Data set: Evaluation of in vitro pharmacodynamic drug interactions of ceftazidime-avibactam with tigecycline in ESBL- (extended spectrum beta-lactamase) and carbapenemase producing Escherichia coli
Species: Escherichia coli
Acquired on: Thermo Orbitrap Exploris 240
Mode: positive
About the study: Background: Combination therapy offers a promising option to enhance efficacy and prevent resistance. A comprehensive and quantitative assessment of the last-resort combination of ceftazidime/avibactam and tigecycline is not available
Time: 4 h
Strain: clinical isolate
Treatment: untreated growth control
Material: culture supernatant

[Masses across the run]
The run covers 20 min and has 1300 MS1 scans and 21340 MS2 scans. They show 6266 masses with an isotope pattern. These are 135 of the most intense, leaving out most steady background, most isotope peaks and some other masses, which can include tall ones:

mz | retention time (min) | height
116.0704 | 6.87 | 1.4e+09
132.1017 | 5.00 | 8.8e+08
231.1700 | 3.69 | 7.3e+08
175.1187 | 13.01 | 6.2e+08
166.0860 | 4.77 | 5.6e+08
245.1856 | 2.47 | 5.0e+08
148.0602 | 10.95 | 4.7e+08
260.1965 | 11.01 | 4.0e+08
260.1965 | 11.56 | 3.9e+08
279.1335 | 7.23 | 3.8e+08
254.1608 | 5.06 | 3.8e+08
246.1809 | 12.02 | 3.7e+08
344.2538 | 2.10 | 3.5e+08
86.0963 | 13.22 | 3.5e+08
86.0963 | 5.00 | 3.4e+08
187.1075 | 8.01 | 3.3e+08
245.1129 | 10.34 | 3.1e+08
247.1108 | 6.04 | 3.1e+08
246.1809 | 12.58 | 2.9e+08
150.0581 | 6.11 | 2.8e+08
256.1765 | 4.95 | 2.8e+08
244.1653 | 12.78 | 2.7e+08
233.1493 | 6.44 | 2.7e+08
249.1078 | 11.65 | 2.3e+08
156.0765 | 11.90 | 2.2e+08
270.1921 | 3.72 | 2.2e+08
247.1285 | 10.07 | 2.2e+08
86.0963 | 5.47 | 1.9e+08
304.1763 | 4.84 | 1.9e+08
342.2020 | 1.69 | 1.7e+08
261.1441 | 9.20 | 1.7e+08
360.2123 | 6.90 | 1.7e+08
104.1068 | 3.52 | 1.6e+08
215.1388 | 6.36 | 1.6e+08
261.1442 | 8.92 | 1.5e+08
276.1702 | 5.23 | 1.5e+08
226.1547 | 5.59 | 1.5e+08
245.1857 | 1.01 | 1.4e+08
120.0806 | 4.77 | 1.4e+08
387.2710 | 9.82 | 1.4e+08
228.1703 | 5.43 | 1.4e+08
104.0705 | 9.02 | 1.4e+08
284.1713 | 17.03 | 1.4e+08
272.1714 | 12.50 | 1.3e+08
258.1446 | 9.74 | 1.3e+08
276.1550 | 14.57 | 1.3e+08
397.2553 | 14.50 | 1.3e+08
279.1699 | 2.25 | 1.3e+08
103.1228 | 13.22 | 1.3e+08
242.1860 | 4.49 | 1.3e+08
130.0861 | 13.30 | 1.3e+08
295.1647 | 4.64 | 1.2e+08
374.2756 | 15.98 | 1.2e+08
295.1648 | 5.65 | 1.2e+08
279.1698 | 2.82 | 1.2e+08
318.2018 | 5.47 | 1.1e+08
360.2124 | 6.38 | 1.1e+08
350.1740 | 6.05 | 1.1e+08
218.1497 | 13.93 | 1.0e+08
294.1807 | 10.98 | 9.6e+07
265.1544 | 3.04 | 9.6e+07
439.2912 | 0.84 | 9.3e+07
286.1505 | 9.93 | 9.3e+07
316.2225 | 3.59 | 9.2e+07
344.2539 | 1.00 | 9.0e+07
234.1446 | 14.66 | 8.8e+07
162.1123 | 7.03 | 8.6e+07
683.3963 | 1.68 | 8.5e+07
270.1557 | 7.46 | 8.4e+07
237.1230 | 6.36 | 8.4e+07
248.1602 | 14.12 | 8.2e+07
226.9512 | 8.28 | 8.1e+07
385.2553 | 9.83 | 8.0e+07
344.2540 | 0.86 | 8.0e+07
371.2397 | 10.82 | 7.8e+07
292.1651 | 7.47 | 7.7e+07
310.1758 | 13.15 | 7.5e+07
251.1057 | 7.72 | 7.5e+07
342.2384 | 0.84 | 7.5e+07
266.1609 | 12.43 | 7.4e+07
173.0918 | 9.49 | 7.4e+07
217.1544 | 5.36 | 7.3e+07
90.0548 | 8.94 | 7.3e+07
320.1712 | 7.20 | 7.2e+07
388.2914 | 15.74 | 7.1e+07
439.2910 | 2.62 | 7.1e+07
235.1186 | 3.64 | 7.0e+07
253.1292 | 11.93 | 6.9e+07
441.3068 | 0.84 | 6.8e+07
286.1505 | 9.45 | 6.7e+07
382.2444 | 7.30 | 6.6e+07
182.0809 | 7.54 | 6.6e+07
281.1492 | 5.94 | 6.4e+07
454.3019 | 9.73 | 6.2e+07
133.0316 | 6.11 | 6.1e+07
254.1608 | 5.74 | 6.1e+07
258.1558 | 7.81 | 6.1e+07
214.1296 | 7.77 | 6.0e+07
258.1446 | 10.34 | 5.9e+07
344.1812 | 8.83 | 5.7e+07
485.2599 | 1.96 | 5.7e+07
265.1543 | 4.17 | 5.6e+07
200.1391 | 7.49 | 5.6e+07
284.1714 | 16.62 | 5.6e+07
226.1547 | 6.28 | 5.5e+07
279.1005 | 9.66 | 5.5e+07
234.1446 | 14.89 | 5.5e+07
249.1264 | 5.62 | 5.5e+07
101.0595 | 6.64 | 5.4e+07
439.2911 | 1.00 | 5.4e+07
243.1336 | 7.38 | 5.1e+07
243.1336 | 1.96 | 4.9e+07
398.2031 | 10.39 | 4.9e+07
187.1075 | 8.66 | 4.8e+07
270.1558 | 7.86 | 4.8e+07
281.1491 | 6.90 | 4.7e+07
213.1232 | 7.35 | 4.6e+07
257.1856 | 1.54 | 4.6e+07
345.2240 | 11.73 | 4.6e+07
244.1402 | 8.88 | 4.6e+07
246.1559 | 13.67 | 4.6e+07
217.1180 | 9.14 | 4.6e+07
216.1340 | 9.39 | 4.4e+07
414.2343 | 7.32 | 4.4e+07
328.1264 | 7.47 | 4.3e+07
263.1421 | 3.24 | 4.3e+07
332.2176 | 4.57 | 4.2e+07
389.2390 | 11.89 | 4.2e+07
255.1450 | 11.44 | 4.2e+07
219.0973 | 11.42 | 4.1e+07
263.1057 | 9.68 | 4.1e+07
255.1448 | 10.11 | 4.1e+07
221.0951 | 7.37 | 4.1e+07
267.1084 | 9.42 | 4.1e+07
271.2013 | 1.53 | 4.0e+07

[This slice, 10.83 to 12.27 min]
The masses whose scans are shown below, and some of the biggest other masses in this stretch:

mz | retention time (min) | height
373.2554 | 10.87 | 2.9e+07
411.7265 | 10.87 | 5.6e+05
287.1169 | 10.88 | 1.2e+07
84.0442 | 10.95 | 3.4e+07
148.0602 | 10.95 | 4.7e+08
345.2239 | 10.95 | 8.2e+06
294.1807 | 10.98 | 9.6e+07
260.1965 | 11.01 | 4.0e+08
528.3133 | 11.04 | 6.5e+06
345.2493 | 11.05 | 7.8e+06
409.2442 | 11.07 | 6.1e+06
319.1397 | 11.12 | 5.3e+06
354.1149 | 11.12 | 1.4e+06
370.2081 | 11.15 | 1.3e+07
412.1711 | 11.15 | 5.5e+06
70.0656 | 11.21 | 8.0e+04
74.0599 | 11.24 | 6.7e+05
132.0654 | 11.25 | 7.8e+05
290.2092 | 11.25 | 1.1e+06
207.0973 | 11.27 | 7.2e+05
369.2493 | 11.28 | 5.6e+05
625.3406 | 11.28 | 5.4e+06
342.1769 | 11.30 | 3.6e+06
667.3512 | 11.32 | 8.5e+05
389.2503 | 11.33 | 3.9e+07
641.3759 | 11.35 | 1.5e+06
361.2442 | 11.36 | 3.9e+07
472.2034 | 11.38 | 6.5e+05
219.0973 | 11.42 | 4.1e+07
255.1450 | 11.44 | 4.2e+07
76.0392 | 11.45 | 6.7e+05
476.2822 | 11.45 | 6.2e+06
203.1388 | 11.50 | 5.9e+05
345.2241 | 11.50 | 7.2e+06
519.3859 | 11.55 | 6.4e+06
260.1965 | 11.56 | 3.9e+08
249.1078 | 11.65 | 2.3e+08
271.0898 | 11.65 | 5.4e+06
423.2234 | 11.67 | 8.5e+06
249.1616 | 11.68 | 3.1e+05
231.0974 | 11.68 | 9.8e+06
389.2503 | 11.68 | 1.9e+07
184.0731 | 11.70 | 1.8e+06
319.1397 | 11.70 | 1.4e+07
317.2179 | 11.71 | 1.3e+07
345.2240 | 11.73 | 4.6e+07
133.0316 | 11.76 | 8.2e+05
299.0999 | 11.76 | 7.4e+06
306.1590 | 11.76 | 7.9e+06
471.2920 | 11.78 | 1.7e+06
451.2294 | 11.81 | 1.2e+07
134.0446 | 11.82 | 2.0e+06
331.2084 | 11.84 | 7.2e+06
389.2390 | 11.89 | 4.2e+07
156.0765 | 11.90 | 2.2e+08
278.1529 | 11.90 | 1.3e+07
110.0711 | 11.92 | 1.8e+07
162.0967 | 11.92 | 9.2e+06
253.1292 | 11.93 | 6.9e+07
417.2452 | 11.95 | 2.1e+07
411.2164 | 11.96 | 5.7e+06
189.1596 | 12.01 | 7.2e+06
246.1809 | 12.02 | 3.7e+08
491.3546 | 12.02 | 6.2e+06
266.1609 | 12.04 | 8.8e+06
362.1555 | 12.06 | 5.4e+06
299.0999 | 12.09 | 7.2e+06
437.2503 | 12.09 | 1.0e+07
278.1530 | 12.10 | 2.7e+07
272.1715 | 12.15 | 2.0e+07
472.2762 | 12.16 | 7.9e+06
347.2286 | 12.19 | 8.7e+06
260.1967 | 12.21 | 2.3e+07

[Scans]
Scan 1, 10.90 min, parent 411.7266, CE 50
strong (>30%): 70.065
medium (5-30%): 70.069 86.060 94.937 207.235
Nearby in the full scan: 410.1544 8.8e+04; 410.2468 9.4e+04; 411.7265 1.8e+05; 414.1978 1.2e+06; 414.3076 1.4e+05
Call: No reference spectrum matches. No confident formula. By mass alone: 86.060 C4H8NO+, 70.065 C4H8N+.

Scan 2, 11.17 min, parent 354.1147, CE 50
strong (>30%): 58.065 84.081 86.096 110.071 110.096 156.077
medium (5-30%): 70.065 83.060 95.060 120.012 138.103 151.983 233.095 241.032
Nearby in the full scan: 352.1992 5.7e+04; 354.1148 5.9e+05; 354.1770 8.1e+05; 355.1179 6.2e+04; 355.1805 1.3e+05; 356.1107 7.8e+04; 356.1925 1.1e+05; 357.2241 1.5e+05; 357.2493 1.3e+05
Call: C12H24N3O5S2+; most likely C12H23N3O5S2 as [M+H]+. No structure assigned. Class: Carboxylic acids and derivatives.
Chance of each structure for C12H23N3O5S2 [M+H]+:
7% CC(C)CC(N)C(=O)NC(CSSCC(N)C(=O)O)C(=O)O (in silico)
6% CCC(C)C(N)C(=O)NC(CSSCC(N)C(=O)O)C(=O)O (in silico)
87% other
Fragment ions:
58.065 C3H8N+
70.065 C4H8N+
83.060 C4H7N2+
84.081 C5H10N+
86.096 C5H12N+
95.060 C5H7N2+
110.071 C5H8N3+
110.096 C7H12N+
120.012 C3H6NO2S+
138.103 C7H12N3+
151.983 C3H6NO2S2+
156.077 C6H10N3O2+
233.095 C9H17N2O3S+
241.032 C6H13N2O4S2+

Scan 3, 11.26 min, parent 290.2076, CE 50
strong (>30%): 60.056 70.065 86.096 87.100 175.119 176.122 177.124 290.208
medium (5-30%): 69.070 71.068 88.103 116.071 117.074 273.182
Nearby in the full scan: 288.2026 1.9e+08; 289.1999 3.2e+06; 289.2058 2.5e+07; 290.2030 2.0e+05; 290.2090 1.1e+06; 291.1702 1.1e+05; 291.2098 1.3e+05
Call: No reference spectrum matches. No confident formula. Neutral losses: NH3 to 273.182. By mass alone: 116.071 C5H10NO2+, 86.096 C5H12N+, 70.065 C4H8N+, 69.070 C5H9+.

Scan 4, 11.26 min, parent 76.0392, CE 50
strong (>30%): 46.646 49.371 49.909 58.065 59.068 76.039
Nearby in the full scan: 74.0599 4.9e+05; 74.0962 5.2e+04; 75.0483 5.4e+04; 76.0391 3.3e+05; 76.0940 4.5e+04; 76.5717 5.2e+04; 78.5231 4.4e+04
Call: Tentative composition C2H6NO2+. Possibly formed in the source. Some main peaks are unassigned, so the spectrum may be mixed.

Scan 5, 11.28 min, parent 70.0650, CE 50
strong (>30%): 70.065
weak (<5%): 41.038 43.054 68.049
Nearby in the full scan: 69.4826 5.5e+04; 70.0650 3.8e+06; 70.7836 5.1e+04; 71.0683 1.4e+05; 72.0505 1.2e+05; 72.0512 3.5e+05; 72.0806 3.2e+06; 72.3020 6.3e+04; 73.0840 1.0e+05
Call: The ion is C4H8N+. Possibly formed in the source.
Fragment ions:
41.038 C3H5+ loss of CH3N
43.054 C3H7+ loss of HCN
70.065 precursor

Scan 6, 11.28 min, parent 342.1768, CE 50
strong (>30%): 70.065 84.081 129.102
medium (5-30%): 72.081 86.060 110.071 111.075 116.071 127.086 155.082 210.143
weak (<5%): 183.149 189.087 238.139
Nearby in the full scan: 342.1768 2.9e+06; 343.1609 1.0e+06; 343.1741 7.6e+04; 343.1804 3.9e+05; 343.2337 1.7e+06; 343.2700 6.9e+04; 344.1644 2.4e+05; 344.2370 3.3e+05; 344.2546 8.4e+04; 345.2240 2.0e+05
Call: C14H24N5O5+; most likely C14H23N5O5 as [M+H]+. No structure assigned. Class: Polypeptides. A better scan would help confirm this.
Chance of each structure for C14H23N5O5 [M+H]+:
43% CC(C)C(NC(=O)C(N)Cc1cnc[nH]1)C(=O)NC(CO)C(=O)O
57% other
Fragment ions:
70.065 C4H8N+
72.081 C4H10N+
84.081 C5H10N+
86.060 C4H8NO+
110.071 C5H8N3+
116.071 C5H10NO2+
127.086 C6H11N2O+
129.102 C6H13N2O+
155.082 C7H11N2O2+
183.149 C10H19N2O+
189.087 C7H13N2O4+

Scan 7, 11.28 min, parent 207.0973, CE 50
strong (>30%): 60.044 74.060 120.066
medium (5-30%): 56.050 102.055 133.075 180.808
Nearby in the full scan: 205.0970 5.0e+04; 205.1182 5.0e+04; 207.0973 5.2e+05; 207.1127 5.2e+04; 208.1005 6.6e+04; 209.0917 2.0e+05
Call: Tentatively Serinylthreonine, CC(O)C(NC(=O)C(N)CO)C(=O)O or a related isomer (C7H14N2O5, [M+H]+). Class: Carboxylic acids and derivatives.
Fragment ions:
56.050 C3H6N+
60.044 C2H6NO+
74.060 C3H8NO+
102.055 C4H8NO2+
120.066 C4H10NO3+ loss of C3H5NO2

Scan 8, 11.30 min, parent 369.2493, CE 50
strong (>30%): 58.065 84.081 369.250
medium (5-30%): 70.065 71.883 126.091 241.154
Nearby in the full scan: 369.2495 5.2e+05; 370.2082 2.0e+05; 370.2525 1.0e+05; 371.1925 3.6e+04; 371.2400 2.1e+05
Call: Tentative composition C18H33N4O4+.
Fragment ions:
58.065 C3H8N+
70.065 C4H8N+
84.081 C5H10N+
126.091 C7H12NO+
241.154 C12H21N2O3+
369.250 precursor

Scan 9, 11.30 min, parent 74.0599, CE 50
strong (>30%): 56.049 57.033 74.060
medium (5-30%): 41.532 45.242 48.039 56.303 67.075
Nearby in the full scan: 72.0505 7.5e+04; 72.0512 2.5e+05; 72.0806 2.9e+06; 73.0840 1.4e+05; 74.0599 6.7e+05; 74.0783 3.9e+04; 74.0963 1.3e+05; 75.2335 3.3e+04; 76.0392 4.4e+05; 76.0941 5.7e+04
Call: The ion is C3H8NO+. Possibly formed in the source.
Fragment ions:
56.049 C3H6N+ loss of H2O
57.033 C3H5O+ loss of NH3
74.060 precursor

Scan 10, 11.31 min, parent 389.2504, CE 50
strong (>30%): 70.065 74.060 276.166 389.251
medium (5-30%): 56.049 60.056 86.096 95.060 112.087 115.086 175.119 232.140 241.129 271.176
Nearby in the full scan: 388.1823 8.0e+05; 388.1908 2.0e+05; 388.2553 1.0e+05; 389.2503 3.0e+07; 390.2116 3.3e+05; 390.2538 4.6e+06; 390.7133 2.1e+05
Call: Tentatively threonylisoleucylarginine, CCC(C)C(NC(=O)C(N)C(C)O)C(=O)NC(CCCN=C(N)N)C(=O)O or a related isomer (C16H32N6O5, [M+H]+). Class: Polypeptides.
Fragment ions:
56.049 C3H6N+
70.065 C4H8N+
74.060 C3H8NO+
86.096 C5H12N+
95.060 C5H7N2+
112.087 C5H10N3+
115.086 C5H11N2O+
175.119 C6H15N4O2+
232.140 C8H18N5O3+
241.129 C10H17N4O3+
271.176 C12H23N4O3+
276.166 C10H22N5O4+
389.251 precursor

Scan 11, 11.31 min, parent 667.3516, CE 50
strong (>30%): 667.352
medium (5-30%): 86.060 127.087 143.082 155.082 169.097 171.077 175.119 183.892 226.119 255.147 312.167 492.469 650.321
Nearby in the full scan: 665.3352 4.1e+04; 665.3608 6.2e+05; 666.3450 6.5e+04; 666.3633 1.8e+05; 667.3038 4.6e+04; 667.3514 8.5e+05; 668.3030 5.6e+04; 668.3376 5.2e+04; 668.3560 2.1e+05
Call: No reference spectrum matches. No confident formula. By mass alone: 169.097 C8H13N2O2+, 155.082 C7H11N2O2+, 143.082 C6H11N2O2+, 127.087 C6H11N2O+, 86.060 C4H8NO+.

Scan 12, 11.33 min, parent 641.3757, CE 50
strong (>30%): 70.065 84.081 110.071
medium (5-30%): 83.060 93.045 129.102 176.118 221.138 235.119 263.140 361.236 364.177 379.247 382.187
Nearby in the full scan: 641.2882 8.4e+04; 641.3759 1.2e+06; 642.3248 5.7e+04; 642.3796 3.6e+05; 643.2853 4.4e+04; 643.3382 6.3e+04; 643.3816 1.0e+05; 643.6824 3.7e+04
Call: Tentatively CCC(C)C(NC(=O)C(N)CCCCN)C(=O)NC(Cc1cnc[nH]1)C(=O)N1CCCC1C(=O)NC(Cc1ccccc1)C(=O)O or a related isomer (C32H48N8O6, [M+H]+). Class: Polypeptides.
Chance of each structure for C32H48N8O6 [M+H]+:
24% CCC(C)C(NC(=O)C(N)CCCCN)C(=O)NC(Cc1cnc[nH]1)C(=O)N1CCCC1C(=O)NC(Cc1ccccc1)C(=O)O
4% CC(C)CC(NC(=O)C(N)CCCCN)C(=O)NC(Cc1cnc[nH]1)C(=O)N1CCCC1C(=O)NC(Cc1ccccc1)C(=O)O (in silico)
72% other
Fragment ions:
70.065 C4H8N+
83.060 C4H7N2+
84.081 C5H10N+
93.045 C5H5N2+
110.071 C5H8N3+
129.102 C6H13N2O+
176.118 C10H14N3+
235.119 C11H15N4O2+
361.236 C22H33O4+
364.177 C20H22N5O2+
382.187 C20H24N5O3+

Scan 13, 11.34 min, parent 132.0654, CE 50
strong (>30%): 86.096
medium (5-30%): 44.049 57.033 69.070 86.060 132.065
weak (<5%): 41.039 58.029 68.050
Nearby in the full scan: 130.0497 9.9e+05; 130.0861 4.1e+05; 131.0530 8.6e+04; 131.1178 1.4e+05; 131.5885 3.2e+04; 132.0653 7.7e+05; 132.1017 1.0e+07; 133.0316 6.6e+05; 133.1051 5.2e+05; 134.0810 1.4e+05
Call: The ion is C5H10NO3+. Some main peaks are unassigned, so the spectrum may be mixed. The spectrum may be mixed.

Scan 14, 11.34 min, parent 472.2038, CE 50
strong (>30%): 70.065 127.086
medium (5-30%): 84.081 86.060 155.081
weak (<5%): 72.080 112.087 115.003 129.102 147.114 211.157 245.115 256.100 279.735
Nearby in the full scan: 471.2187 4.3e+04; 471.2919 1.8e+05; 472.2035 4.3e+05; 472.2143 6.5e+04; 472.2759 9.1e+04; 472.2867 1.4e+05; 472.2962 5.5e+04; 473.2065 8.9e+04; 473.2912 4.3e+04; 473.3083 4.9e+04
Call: C19H30N5O9+; most likely C19H29N5O9 as [M+H]+. No structure assigned.
Fragment ions:
70.065 C4H8N+
72.080 C4H10N+
84.081 C5H10N+
86.060 C4H8NO+
112.087 C5H10N3+
127.086 C6H11N2O+
129.102 C6H13N2O+
155.081 C7H11N2O2+

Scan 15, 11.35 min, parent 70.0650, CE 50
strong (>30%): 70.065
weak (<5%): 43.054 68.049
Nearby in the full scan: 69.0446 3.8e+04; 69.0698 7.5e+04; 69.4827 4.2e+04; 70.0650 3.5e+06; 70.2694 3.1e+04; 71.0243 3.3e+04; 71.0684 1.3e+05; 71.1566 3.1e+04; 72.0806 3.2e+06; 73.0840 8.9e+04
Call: Comes out with scan 8, which has this ion among its fragments, so it may be a piece broken off in the ion source. From this scan alone: The ion is C4H8N+. Possibly formed in the source.
Fragment ions:
43.054 C3H7+ loss of HCN
70.065 precursor

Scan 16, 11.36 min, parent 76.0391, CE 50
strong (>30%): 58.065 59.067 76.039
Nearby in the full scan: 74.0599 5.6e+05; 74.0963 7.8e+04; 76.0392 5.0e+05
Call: Tentative composition C2H6NO2+. Possibly formed in the source.

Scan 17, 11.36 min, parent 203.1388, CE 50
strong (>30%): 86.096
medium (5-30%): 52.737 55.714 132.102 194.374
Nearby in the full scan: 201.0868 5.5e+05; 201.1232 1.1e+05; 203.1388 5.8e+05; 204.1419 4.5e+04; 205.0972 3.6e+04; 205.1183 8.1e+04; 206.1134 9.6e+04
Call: C9H19N2O3+; most likely C9H18N2O3 as [M+H]+. No structure assigned. Class: Carboxylic acids and derivatives.
Chance of each structure for C9H18N2O3 [M+H]+:
39% Ala-Leu, CC(C)CC(NC(=O)C(C)N)C(=O)O
10% Ala-Ile, CCC(C)C(NC(=O)C(C)N)C(=O)O
51% other
Fragment ions:
86.096 C5H12N+
132.102 C6H14NO2+ loss of C3H5NO

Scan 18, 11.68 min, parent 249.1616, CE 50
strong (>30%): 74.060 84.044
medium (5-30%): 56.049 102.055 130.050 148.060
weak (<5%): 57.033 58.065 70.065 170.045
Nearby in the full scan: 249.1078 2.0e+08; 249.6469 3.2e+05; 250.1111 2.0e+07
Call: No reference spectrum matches. No confident formula. By mass alone: 102.055 C4H8NO2+, 84.044 C4H6NO+, 74.060 C3H8NO+, 56.049 C3H6N+. The spectrum may be mixed.

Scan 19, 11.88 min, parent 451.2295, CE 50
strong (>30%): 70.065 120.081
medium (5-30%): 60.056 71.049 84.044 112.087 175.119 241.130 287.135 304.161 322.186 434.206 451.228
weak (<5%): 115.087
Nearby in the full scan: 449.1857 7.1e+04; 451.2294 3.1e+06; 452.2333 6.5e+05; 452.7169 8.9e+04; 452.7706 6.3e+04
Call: Tentatively Arg-Phe-Glu, NC(N)=NCCCC(N)C(=O)NC(Cc1ccccc1)C(=O)NC(CCC(=O)O)C(=O)O or a related isomer (C20H30N6O6, [M+H]+).
Fragment ions:
70.065 C4H8N+
71.049 C4H7O+
84.044 C4H6NO+
112.087 C5H10N3+
115.087 C5H11N2O+
120.081 C8H10N+
175.119 C6H15N4O2+
241.130 C10H17N4O3+
287.135 C11H19N4O5+
304.161 C11H22N5O5+
451.228 precursor

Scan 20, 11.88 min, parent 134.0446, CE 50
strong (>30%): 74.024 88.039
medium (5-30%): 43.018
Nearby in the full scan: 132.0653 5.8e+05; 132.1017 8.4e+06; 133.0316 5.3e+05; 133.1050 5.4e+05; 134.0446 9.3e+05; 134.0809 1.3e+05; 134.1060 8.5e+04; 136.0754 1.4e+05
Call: Tentatively Aspartic acid, NC(CC(=O)O)C(=O)O or a related isomer (C4H7NO4, [M+H]+). Class: Carboxylic acids and derivatives.
Chance of each structure for C4H7NO4 [M+H]+:
48% Aspartic acid, NC(CC(=O)O)C(=O)O
3% 3-[formyl(hydroxy)amino]propanoic acid, O=CN(O)CCC(=O)O
49% other
Fragment ions:
43.018 C2H3O+ loss of C2H5NO3
74.024 C2H4NO2+ loss of C2H4O2
88.039 C3H6NO2+ loss of CH2O2

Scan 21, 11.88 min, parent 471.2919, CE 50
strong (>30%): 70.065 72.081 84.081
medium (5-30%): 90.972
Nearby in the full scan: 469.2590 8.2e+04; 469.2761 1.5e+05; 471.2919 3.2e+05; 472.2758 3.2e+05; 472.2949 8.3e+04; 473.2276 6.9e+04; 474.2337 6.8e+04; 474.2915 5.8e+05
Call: The ion is C21H39N6O6+. Class: Polypeptides. A better scan would help confirm this.
Fragment ions:
70.065 C4H8N+
72.081 C4H10N+
84.081 C5H10N+

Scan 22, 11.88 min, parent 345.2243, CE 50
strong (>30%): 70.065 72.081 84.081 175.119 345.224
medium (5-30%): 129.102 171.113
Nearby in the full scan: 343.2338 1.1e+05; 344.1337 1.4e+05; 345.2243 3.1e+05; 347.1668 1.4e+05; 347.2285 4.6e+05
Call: The ion is C14H29N6O4+. A better scan would help confirm this.
Chance of each structure for C14H28N6O4 [M+H]+:
10% Val-Ala-Arg, CC(NC(=O)C(N)C(C)C)C(=O)NC(CCCN=C(N)N)C(=O)O
6% CCCC(NC(=O)C(C)N)C(=O)NC(CCCNC(=N)N)C(=O)O (in silico)
4% alanylvalylarginine, CC(N)C(=O)NC(C(=O)NC(CCCN=C(N)N)C(=O)O)C(C)C
80% other
Fragment ions:
70.065 C4H8N+
72.081 C4H10N+
84.081 C5H10N+
129.102 C6H13N2O+
171.113 C8H15N2O2+
175.119 C6H15N4O2+
345.224 precursor

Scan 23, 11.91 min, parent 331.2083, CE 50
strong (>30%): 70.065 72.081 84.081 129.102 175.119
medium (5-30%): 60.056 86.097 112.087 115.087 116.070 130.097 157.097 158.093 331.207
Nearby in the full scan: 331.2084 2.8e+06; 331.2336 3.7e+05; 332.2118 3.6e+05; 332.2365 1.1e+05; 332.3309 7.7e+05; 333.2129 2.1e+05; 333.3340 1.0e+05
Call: Tentatively glycylvalylarginine, CC(C)C(NC(=O)CN)C(=O)NC(CCCN=C(N)N)C(=O)O or a related isomer (C13H26N6O4, [M+H]+). Class: Polypeptides.
Fragment ions:
70.065 C4H8N+
72.081 C4H10N+
84.081 C5H10N+
86.097 C5H12N+
112.087 C5H10N3+
115.087 C5H11N2O+
116.070 C5H10NO2+
129.102 C6H13N2O+
130.097 C5H12N3O+
157.097 C7H13N2O2+
158.093 C6H12N3O2+
175.119 C6H15N4O2+
331.207 precursor

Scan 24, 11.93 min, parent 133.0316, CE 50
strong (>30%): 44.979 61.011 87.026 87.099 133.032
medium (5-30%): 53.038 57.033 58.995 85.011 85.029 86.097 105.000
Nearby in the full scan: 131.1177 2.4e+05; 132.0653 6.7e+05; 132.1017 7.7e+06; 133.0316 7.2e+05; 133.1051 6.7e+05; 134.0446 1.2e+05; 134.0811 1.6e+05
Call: C5H9O2S+; most likely C5H8O2S as [M+H]+. No structure assigned.
Chance of each structure for C5H8O2S [M+H]+:
19% 3-methylsulfanyloxolan-2-one, CSC1CCOC1=O
81% other
Fragment ions:
44.979 CHS+ loss of C4H8O2
53.038 C4H5+ loss of CH4O2S
57.033 C3H5O+ loss of C2H4OS
58.995 C2H3S+ loss of C3H6O2
61.011 C2H5S+ loss of C3H4O2
85.011 C4H5S+ loss of CH4O2
85.029 C4H5O2+ loss of CH4S
87.026 C4H7S+ loss of CH2O2
105.000 C3H5O2S+ loss of C2H4
133.032 precursor

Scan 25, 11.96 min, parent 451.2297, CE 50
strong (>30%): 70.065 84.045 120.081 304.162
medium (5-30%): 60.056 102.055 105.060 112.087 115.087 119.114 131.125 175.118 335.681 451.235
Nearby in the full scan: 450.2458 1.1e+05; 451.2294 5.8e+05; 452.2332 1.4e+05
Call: Tentatively Arg-Glu-Phe, NC(N)=NCCCC(N)C(=O)NC(CCC(=O)O)C(=O)NC(Cc1ccccc1)C(=O)O or a related isomer (C20H30N6O6, [M+H]+). Class: Polypeptides.
Fragment ions:
70.065 C4H8N+
84.045 C4H6NO+
102.055 C4H8NO2+
112.087 C5H10N3+
115.087 C5H11N2O+
120.081 C8H10N+
175.118 C6H15N4O2+

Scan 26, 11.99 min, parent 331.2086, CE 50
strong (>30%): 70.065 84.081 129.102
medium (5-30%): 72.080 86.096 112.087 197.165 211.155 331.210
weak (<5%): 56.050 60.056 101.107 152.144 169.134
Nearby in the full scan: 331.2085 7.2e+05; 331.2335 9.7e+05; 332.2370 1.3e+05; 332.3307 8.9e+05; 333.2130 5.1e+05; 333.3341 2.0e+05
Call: C13H27N6O4+; most likely C13H26N6O4 as [M+H]+. No structure assigned. The spectrum may be mixed.
Chance of each structure for C13H26N6O4 [M+H]+:
10% Arg-Val-Gly, CC(C)C(NC(=O)C(N)CCCN=C(N)N)C(=O)NCC(=O)O
90% other
Fragment ions:
70.065 C4H8N+
72.080 C4H10N+
84.081 C5H10N+
86.096 C5H12N+
112.087 C5H10N3+
129.102 C6H13N2O+
197.165 C11H21N2O+
211.155 C10H19N4O+
331.210 precursor

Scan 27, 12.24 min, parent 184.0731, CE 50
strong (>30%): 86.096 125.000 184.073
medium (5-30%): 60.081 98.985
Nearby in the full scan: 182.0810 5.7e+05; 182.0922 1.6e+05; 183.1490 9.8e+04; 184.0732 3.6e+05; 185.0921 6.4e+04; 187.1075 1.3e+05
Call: Best structure, with high confidence: Phosphocholine, C[N+](C)(C)CCOP(=O)([O-])O (C5H15NO4P, [M]+).
Chance of each structure for C5H14NO4P [M]+:
97% Phosphocholine, C[N+](C)(C)CCOP(=O)([O-])O
3% other
Fragment ions:
60.081 C3H10N+ protonated trimethylamine
86.096 C5H12N+ loss of H3PO4
98.985 H4O4P+ loss of C5H11N
125.000 C2H6O4P+ loss of C3H9N
184.073 precursor

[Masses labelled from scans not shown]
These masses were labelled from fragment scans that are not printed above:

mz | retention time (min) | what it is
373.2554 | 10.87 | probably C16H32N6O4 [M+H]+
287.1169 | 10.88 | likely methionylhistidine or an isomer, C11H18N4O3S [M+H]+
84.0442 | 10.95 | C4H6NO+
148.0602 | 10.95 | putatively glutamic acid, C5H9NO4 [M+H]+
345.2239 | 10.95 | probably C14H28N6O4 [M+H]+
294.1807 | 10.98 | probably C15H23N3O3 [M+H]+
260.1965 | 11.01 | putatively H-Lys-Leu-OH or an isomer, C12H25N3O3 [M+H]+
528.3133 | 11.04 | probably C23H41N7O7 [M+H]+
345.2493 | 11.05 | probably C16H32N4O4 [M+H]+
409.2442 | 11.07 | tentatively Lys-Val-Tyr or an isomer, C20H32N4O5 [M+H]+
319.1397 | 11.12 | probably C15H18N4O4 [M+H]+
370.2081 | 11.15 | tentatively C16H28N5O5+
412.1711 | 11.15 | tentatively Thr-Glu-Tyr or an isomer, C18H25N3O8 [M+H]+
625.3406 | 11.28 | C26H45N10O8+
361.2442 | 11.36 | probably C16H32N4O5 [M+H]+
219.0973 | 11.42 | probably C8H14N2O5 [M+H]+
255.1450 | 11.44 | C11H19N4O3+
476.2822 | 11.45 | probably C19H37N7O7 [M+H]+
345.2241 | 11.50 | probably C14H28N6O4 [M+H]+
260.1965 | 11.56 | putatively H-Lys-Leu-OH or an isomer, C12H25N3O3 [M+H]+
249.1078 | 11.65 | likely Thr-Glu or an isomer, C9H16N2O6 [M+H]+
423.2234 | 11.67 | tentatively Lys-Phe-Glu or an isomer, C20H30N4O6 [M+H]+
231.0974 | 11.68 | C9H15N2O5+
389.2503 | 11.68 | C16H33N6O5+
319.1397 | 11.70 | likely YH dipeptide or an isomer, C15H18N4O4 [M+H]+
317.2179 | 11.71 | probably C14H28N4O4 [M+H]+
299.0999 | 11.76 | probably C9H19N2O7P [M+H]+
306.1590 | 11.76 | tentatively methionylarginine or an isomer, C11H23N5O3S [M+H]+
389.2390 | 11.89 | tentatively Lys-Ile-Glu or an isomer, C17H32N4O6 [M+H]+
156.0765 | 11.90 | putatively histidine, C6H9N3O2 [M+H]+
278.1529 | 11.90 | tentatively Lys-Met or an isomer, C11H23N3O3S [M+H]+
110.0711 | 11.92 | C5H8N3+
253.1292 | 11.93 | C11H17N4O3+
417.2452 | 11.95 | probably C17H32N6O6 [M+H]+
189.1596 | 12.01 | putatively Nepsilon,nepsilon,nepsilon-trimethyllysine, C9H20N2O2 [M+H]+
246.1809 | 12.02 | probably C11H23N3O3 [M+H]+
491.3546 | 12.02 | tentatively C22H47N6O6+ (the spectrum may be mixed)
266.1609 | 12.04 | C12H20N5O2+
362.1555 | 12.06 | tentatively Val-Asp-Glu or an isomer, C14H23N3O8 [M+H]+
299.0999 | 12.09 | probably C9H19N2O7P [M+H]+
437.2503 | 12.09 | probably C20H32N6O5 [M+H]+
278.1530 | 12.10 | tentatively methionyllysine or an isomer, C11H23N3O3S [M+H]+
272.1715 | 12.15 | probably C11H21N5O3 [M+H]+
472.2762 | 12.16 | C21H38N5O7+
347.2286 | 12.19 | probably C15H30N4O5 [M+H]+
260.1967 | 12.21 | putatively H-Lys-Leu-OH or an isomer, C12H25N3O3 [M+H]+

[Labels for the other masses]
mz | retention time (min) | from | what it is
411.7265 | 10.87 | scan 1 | no label
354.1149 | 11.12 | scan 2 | probably C12H23N3O5S2 [M+H]+
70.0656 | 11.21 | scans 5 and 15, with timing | C4H8N+, probably an in-source fragment of the molecule that gives 369.2493 (tentatively C18H33N4O4+)
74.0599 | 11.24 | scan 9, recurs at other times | C3H8NO+ (perhaps background, or a peak's tail)
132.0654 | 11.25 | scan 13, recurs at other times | probably C5H10NO3+ (the spectrum may be mixed) (perhaps background, or a peak's tail)
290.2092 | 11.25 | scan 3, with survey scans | probably an isotope peak of 288.2026
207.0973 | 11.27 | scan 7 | tentatively Serinylthreonine or an isomer, C7H14N2O5 [M+H]+
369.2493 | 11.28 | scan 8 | tentatively C18H33N4O4+
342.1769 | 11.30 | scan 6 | probably C14H23N5O5 [M+H]+
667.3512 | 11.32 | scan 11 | no label
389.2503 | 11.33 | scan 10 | tentatively threonylisoleucylarginine or an isomer, C16H32N6O5 [M+H]+
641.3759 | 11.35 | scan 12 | tentatively CCC(C)C(NC(=O)C(N)CCCCN)C(=O)NC(Cc1cnc[nH]1)C(=O)N1CCCC1C(=O)NC(Cc1ccccc1)C(=O)O or an isomer, C32H48N8O6 [M+H]+
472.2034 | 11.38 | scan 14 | probably C19H29N5O9 [M+H]+
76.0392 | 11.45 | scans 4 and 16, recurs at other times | tentatively C2H6NO2+ (the spectrum may be mixed) (perhaps background, or a peak's tail)
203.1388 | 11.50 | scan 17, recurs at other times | probably C9H18N2O3 [M+H]+ (perhaps background, or a peak's tail)
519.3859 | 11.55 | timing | probably [2M+H]+ of the molecule that gives 260.1965 (putatively H-Lys-Leu-OH or an isomer)
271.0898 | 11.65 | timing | probably [M+Na]+ of the molecule that gives 249.1078 (likely Thr-Glu or an isomer)
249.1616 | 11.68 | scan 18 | no label
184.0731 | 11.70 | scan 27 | Phosphocholine, C5H15NO4P [M]+
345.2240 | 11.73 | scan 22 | probably C14H29N6O4+
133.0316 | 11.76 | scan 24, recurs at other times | probably C5H8O2S [M+H]+ (perhaps background, or a peak's tail)
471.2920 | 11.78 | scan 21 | probably C21H39N6O6+
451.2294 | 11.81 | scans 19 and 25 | tentatively Arg-Phe-Glu or an isomer, C20H30N6O6 [M+H]+
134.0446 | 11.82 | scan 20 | tentatively Aspartic acid or an isomer, C4H7NO4 [M+H]+
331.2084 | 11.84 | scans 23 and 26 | tentatively glycylvalylarginine or an isomer, C13H26N6O4 [M+H]+
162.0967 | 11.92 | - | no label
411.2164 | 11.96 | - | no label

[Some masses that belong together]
- At 11.56 min, 2 masses probably come from one molecule, putatively H-Lys-Leu-OH or an isomer (C12H25N3O3): 260.1965 [M+H]+ and 519.3859 [2M+H]+.
- At 11.65 min, 2 masses probably come from one molecule, likely Thr-Glu or an isomer (C9H16N2O6): 249.1078 [M+H]+ and 271.0898 [M+Na]+.